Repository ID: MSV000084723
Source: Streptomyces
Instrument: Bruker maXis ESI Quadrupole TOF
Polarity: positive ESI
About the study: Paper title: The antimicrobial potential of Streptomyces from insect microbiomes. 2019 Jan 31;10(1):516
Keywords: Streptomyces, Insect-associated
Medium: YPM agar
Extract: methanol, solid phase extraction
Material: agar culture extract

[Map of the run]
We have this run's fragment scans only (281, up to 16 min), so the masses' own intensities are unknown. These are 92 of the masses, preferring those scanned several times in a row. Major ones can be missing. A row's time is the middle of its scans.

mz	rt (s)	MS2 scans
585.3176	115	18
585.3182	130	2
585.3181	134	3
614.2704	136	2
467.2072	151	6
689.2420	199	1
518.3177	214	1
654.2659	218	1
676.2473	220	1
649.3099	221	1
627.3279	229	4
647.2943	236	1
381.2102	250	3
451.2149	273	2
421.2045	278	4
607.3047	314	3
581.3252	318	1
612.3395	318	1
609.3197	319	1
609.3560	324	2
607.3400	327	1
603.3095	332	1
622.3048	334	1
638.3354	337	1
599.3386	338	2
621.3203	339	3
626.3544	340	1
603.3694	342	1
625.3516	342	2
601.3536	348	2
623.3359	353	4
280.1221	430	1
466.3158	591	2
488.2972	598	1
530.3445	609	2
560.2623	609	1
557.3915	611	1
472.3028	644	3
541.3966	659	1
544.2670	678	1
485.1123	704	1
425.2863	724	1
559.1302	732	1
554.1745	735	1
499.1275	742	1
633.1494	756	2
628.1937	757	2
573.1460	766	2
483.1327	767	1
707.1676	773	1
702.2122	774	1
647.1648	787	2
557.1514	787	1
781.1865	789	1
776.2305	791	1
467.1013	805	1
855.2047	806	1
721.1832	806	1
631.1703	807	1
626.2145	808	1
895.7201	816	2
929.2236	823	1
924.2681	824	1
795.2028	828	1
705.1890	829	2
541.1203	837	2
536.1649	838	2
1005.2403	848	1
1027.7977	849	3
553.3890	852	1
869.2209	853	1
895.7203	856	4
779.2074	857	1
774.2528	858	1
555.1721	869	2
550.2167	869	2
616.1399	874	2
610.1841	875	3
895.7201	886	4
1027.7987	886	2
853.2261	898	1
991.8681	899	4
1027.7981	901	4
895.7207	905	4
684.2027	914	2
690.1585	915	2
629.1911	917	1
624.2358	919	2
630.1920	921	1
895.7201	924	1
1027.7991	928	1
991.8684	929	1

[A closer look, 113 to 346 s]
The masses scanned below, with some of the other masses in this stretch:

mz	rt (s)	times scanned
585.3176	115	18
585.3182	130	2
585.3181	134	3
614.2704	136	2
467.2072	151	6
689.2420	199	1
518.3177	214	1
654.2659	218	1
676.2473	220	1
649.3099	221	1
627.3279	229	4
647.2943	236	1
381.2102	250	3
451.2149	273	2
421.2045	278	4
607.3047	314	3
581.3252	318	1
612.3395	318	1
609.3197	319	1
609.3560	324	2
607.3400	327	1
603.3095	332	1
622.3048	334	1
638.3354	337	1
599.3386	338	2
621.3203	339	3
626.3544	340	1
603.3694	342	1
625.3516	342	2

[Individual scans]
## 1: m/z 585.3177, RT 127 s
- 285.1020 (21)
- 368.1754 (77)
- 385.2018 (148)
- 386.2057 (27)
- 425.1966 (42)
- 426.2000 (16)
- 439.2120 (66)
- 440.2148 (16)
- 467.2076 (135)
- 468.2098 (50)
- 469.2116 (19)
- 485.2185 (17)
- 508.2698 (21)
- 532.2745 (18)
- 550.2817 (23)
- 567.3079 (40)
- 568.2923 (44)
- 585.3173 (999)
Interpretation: Neutral losses: NH3 to 568.2923, H2O to 567.3079, H2O + NH3 to 550.2817. Formula candidates: C38H41N4O2+, score 0.25; C32H45N2O8+, score 0.23. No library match.

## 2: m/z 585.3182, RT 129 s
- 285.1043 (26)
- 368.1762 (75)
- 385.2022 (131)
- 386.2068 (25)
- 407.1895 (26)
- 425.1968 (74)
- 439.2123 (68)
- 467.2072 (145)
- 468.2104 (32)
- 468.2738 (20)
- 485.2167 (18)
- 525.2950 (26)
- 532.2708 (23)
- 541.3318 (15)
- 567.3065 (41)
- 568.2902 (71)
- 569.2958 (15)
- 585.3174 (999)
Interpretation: Neutral losses: CO2 to 541.3318. Formula candidates: C32H45N2O8+, score 0.29; C29H49N2O8S+, score 0.17. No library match.

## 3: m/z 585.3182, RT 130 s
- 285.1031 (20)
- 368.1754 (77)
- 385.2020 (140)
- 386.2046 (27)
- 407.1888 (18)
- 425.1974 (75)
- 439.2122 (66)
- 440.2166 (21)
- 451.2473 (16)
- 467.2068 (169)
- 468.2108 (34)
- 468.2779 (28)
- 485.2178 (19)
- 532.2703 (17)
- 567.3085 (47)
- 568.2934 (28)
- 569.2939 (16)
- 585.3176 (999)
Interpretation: Neutral losses: NH3 to 568.2934, H2O to 567.3085. Formula candidates: C32H45N2O8+, score 0.24; C38H41N4O2+, score 0.18; C29H49N2O8S+, score 0.13. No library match.

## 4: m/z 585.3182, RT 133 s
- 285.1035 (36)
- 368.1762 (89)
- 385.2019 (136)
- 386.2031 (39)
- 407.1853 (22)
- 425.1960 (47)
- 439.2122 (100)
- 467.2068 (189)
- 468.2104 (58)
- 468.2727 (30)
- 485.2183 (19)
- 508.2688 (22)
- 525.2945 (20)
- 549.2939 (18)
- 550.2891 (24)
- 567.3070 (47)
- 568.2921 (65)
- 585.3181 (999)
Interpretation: Neutral losses: NH3 to 568.2921, H2O to 567.3070, H2O + NH3 to 550.2891. Formula candidates: C32H45N2O8+, score 0.32; C38H41N4O2+, score 0.23. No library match.

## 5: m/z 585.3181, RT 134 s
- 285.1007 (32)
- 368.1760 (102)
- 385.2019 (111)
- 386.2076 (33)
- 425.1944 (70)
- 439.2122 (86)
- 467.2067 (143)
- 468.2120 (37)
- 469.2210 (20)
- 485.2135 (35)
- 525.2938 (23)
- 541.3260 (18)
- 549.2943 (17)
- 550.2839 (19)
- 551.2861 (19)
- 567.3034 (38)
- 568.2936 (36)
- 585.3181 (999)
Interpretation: Neutral losses: NH3 to 568.2936, H2O + NH3 to 550.2839. Formula candidates: C32H45N2O8+, score 0.11. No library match.

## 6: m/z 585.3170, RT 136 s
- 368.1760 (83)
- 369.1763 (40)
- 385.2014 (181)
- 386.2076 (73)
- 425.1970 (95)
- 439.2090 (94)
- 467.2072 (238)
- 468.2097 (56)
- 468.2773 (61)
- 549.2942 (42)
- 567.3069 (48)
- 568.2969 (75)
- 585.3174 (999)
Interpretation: Neutral losses: NH3 to 568.2969, H2O to 567.3069. Formula candidates: C32H45N2O8+, score 0.19. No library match.

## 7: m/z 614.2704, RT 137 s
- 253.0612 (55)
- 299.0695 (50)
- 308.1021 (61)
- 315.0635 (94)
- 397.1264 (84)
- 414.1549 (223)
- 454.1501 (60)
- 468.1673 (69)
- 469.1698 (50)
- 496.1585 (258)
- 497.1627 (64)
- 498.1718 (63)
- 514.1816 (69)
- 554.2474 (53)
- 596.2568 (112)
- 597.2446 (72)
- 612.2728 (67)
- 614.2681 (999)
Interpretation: Neutral losses: NH3 to 597.2446. Formula candidates: C34H39F3NO6+, score 0.42; C31H40N3O10+, score 0.12. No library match.

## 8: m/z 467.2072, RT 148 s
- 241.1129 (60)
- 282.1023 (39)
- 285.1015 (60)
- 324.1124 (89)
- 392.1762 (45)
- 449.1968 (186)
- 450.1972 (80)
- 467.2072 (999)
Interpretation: Neutral losses: H2O to 449.1968, C2H5NO2 to 392.1762. No confident formula. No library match.

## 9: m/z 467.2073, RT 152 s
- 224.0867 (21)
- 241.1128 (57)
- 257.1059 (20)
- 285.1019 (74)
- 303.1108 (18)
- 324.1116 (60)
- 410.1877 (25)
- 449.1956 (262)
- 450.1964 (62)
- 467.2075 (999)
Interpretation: No confident formula. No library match.

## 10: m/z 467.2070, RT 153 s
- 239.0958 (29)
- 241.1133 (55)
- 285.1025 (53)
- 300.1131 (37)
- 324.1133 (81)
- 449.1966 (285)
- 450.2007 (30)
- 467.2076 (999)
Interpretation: Neutral losses: H2O to 449.1966. Formula candidates: C23H32KN4O4+, score 0.79. The first would be C23H32N4O4 as [M+K]+. Assuming C23H32KN4O4+: assigned product ions: 449.1966 C23H30KN4O3+, 241.1133 C13H18KN2+. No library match.

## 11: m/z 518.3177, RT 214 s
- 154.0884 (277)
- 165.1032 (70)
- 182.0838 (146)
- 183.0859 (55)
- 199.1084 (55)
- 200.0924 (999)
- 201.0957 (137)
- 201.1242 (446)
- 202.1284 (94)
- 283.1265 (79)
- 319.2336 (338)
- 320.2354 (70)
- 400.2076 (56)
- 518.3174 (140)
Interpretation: C23H44N5O8+; most likely C23H43N5O8 as [M+H]+. No structure assigned. (p = 0.97).
Structure candidates for C23H43N5O8 [M+H]+, most likely first: NCCCCCN(O)C(=O)CCC(=O)NCCCCCN(O)C(=O)CCC(=O)NCCCCC(=O)O (in silico) (0.09); CC(C)C(NC(=O)CCC(=O)N(O)CCCCCNC(=O)CCC(=O)N(O)CCCCCN)C(=O)O (in silico) (0.08); none of these (0.83)
Annotated peaks: 518.3174 precursor; 400.2076 C18H30N3O7+; 319.2336 C14H31N4O4+; 201.1242 C9H17N2O3+; 199.1084 C9H15N2O3+; 165.1032 C9H13N2O+; 154.0884 C8H12NO2+

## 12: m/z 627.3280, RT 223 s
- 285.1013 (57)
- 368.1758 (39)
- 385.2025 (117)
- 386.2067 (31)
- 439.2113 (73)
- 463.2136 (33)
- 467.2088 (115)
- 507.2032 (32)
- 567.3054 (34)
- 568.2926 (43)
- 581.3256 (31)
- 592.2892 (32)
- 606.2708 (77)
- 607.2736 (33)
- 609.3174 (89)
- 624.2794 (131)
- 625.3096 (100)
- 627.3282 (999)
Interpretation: Neutral losses: H2O to 609.3174, CH2O2 to 581.3256. No confident formula. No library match.

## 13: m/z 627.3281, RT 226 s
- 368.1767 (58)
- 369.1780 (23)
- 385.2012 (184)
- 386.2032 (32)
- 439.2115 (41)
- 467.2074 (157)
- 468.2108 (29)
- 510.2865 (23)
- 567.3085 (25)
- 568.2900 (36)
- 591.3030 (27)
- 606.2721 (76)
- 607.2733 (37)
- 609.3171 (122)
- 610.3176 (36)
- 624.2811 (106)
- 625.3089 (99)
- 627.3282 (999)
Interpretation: Neutral losses: H2O to 609.3171, C2H4O2 to 567.3085. No confident formula. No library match.

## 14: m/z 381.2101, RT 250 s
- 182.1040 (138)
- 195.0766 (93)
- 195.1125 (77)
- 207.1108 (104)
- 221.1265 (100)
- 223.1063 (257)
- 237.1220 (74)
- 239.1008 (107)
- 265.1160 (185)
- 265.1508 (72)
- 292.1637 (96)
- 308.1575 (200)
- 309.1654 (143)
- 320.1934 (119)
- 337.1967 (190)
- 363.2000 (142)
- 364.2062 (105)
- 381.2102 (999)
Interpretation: Neutral losses: H2O to 363.2000. Formula candidates: C16H30N4NaO5+, score 0.09. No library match.

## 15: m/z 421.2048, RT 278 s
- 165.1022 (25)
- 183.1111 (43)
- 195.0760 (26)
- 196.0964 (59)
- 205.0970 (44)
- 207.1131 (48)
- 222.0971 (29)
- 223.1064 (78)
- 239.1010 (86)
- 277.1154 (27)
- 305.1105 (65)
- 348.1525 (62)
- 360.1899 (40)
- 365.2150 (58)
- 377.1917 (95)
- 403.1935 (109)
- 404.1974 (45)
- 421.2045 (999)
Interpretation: Formula candidates: C18H30N4NaO6+, score 0.14. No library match.

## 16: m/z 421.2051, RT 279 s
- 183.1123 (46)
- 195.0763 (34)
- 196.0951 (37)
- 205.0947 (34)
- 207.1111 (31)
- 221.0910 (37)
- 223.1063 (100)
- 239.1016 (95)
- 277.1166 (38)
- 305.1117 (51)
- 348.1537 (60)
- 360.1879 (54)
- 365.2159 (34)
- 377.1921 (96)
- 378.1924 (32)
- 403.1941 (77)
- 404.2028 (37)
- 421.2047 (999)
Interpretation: Neutral losses: H2O to 403.1941. Formula candidates: C18H30N4NaO6+, score 0.14. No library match.

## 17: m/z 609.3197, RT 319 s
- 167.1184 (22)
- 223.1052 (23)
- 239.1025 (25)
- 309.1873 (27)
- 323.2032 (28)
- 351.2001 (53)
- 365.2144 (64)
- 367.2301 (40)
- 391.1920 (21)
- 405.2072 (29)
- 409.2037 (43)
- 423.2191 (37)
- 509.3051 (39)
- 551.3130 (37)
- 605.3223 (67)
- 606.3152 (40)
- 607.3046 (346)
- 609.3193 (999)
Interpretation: Ion formula probably C26H46N6NaO9+.

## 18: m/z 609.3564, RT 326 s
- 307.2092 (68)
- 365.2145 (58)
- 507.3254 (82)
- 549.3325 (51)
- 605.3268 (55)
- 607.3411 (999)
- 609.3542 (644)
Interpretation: Formula candidates: C40H49O5+, score 0.08. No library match.

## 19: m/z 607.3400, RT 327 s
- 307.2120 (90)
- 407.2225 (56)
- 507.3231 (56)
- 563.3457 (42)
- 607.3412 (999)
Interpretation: C27H48N6NaO8+; most likely C27H48N6O8 as [M+Na]+. No structure assigned. (p = 0.94). Class: Macrolactams.
Structure candidates for C27H48N6O8 [M+Na]+, most likely first: dehydroxynocardamine, O=C1CCC(O)=NCCCCCN=C(O)CCC(O)=NCCCCCN(O)C(=O)CCC(O)=NCCCCCN1O (0.20); O=C1CCC(=O)NCCCCCN(O)C(=O)CCC(=O)NCCCCCNC(=O)CCC(=O)N(O)CCCCCN1 (in silico) (0.04); none of these (0.76)

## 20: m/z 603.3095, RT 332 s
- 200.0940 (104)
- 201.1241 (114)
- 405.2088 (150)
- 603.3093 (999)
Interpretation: Ion formula probably C27H44N6NaO8+. Another ion of the same compound would help confirm this. (p = 0.60)

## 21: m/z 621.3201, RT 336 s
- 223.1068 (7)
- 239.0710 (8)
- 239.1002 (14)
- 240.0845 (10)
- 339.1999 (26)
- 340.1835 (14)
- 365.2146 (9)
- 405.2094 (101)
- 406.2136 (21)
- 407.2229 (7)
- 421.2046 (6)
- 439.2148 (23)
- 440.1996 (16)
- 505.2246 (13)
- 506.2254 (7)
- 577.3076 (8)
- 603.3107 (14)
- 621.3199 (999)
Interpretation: C27H46N6NaO9+; most likely C27H46N6O9 as [M+Na]+. No structure assigned. (p = 0.76). Class: Macrolactams. A better scan would help confirm this.
Structure candidates for C27H46N6O9 [M+Na]+, most likely first: O=C1C=CC(=O)N(O)CCCCCNC(=O)CCC(=O)N(O)CCCCCNC(=O)CCC(=O)N(O)CCCCCN1 (in silico) (0.13); none of these (0.87)
Annotated peaks: 621.3199 precursor; 603.3107 C27H44N6NaO8+ (loss of H2O)

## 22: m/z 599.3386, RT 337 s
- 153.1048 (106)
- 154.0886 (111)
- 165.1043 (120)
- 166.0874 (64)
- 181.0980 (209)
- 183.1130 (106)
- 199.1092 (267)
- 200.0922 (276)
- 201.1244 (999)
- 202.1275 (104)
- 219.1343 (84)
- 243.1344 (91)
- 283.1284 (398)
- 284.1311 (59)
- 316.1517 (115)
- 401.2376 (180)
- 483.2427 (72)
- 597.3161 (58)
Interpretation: Elutes with scan 21, and the two masses fit one molecule, C27H46N6O9, as [M+Na]+ there and [M+H]+ here. So this ion is probably C27H47N6O9+.
Structure candidates for C27H46N6O9 [M+H]+, most likely first: O=C1CCC(=O)N(O)CCCCCNC(=O)CCC(=O)N(O)CCCCCNC(=O)CCC(=O)N(O)CCCC=CN1 (in silico) (0.15); none of these (0.85)
Annotated peaks: 483.2427 C22H35N4O8+; 201.1244 C9H17N2O3+; 199.1092 C9H15N2O3+; 183.1130 C9H15N2O2+; 181.0980 C9H13N2O2+; 166.0874 C9H12NO2+; 165.1043 C9H13N2O+; 154.0886 C8H12NO2+

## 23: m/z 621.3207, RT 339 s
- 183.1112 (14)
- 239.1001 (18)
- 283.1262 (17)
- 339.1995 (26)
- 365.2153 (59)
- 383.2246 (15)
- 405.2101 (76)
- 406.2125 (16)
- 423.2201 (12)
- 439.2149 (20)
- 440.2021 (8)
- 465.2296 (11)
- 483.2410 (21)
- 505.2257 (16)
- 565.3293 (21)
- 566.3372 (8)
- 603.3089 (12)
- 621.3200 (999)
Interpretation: C27H46N6NaO9+; most likely C27H46N6O9 as [M+Na]+. No structure assigned. A better scan would help confirm this. (p = 0.78).
Structure candidates for C27H46N6O9 [M+Na]+, most likely first: O=C1C=CC(=O)N(O)CCCCCNC(=O)CCC(=O)N(O)CCCCCNC(=O)CCC(=O)N(O)CCCCCN1 (in silico) (0.13); none of these (0.87)
Annotated peaks: 621.3200 precursor; 603.3089 C27H44N6NaO8+ (loss of H2O); 565.3293 C25H46N6NaO7+ (loss of C2O2)

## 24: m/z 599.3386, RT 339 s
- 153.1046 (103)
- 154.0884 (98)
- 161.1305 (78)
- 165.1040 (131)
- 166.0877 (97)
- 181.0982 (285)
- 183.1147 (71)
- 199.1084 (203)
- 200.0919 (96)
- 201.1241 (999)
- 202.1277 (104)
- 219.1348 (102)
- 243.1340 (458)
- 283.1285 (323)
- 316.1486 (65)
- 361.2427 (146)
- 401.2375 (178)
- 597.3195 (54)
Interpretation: Comes out with scan 21, and the two masses fit one molecule, C27H46N6O9, as [M+Na]+ there and [M+H]+ here. The ion is then C27H47N6O9+.
Structure candidates for C27H46N6O9 [M+H]+, most likely first: O=C1CCC(=O)N(O)CCCCCNC(=O)CCC(=O)N(O)CCCCCNC(=O)CCC(=O)N(O)CCCC=CN1 (in silico) (0.15); none of these (0.85)
Annotated peaks: 201.1241 C9H17N2O3+; 199.1084 C9H15N2O3+; 183.1147 C9H15N2O2+; 181.0982 C9H13N2O2+; 166.0877 C9H12NO2+; 165.1040 C9H13N2O+; 161.1305 C7H17N2O2+; 154.0884 C8H12NO2+; 153.1046 C8H13N2O+

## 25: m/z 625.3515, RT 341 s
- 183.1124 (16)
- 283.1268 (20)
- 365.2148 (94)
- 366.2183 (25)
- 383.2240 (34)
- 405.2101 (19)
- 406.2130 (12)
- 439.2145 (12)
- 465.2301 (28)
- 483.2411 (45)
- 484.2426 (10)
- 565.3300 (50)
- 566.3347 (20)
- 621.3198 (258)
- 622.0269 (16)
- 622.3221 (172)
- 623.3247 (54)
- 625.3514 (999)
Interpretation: Composition C27H50N6NaO9+; not identified further. Another ion of the same compound would help confirm this.

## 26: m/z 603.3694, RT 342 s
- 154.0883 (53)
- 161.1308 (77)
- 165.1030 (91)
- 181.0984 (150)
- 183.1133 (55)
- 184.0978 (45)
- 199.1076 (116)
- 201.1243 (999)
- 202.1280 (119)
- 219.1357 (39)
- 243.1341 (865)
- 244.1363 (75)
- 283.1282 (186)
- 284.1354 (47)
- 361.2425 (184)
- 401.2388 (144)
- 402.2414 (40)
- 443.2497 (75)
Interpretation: [M+H]+ of C27H50N6O9; probably CC(=O)NCCCCCN(O)C(=O)CCC(=O)NCCCCCN(O)C(=O)CCC(=O)NCCCCCN(O)C(C)=O or a near isomer. (p = 0.71). Class: Fatty Acyls.
Structure candidates for C27H50N6O9 [M+H]+, most likely first: CC(=O)NCCCCCN(O)C(=O)CCC(=O)NCCCCCN(O)C(=O)CCC(=O)NCCCCCN(O)C(C)=O (0.18); none of these (0.82)
Annotated peaks: 201.1243 C9H17N2O3+; 199.1076 C9H15N2O3+; 184.0978 C9H14NO3+; 183.1133 C9H15N2O2+; 181.0984 C9H13N2O2+; 165.1030 C9H13N2O+; 161.1308 C7H17N2O2+; 154.0883 C8H12NO2+

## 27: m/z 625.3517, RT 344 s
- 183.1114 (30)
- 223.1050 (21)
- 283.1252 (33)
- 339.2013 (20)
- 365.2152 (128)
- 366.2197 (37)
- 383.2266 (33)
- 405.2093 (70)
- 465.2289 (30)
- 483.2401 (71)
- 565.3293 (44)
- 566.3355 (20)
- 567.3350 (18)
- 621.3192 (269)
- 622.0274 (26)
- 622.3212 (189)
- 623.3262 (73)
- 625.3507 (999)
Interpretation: Comes out with scan 26, and the two masses fit one molecule, C27H50N6O9, as [M+H]+ there and [M+Na]+ here. So this ion is probably C27H50N6NaO9+.

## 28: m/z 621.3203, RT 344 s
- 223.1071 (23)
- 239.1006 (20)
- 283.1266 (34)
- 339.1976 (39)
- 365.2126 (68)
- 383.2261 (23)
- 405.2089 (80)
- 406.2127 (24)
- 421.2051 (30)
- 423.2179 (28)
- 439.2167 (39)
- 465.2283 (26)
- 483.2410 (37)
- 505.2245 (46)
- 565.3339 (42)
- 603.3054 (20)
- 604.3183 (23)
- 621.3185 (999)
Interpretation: C27H46N6NaO9+; most likely C27H46N6O9 as [M+Na]+. No structure assigned. (p = 0.75).
Structure candidates for C27H46N6O9 [M+Na]+, most likely first: O=C1C=CC(=O)N(O)CCCCCNC(=O)CCC(=O)N(O)CCCCCNC(=O)CCC(=O)N(O)CCCCCN1 (in silico) (0.16); none of these (0.84)

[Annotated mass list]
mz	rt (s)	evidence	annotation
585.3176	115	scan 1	unlabelled
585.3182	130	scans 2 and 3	unlabelled
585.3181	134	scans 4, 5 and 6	unlabelled
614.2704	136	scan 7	unlabelled
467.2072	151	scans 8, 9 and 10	unlabelled
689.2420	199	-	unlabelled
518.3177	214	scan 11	probably C23H43N5O8 [M+H]+
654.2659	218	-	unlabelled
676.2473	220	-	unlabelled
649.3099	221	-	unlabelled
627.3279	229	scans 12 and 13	unlabelled
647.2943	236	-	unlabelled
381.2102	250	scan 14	unlabelled
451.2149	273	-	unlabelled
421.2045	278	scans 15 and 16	unlabelled
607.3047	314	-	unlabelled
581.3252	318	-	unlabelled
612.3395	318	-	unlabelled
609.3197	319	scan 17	tentatively C26H46N6NaO9+
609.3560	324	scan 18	unlabelled
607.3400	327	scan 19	probably C27H48N6O8 [M+Na]+
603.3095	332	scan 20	tentatively C27H44N6NaO8+
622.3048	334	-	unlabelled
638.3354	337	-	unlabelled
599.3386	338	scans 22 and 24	probably C27H46N6O9 [M+H]+
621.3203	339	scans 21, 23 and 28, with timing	probably [M+Na]+ of the molecule that gives 599.3386 (C27H46N6O9)
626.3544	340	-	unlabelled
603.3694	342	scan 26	likely CC(=O)NCCCCCN(O)C(=O)CCC(=O)NCCCCCN(O)C(=O)CCC(=O)NCCCCCN(O)C(C)=O or an isomer, C27H50N6O9 [M+H]+
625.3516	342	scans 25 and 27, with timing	probably [M+Na]+ of the molecule that gives 603.3694 (C27H50N6O9)

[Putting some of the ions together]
- At 338 s, 2 masses probably come from one molecule, C27H46N6O9: 599.3386 [M+H]+ and 621.3203 [M+Na]+.
- At 342 s, 2 masses probably come from one molecule, likely CC(=O)NCCCCCN(O)C(=O)CCC(=O)NCCCCCN(O)C(=O)CCC(=O)NCCCCCN(O)C(C)=O or an isomer (C27H50N6O9): 603.3694 [M+H]+ and 625.3516 [M+Na]+.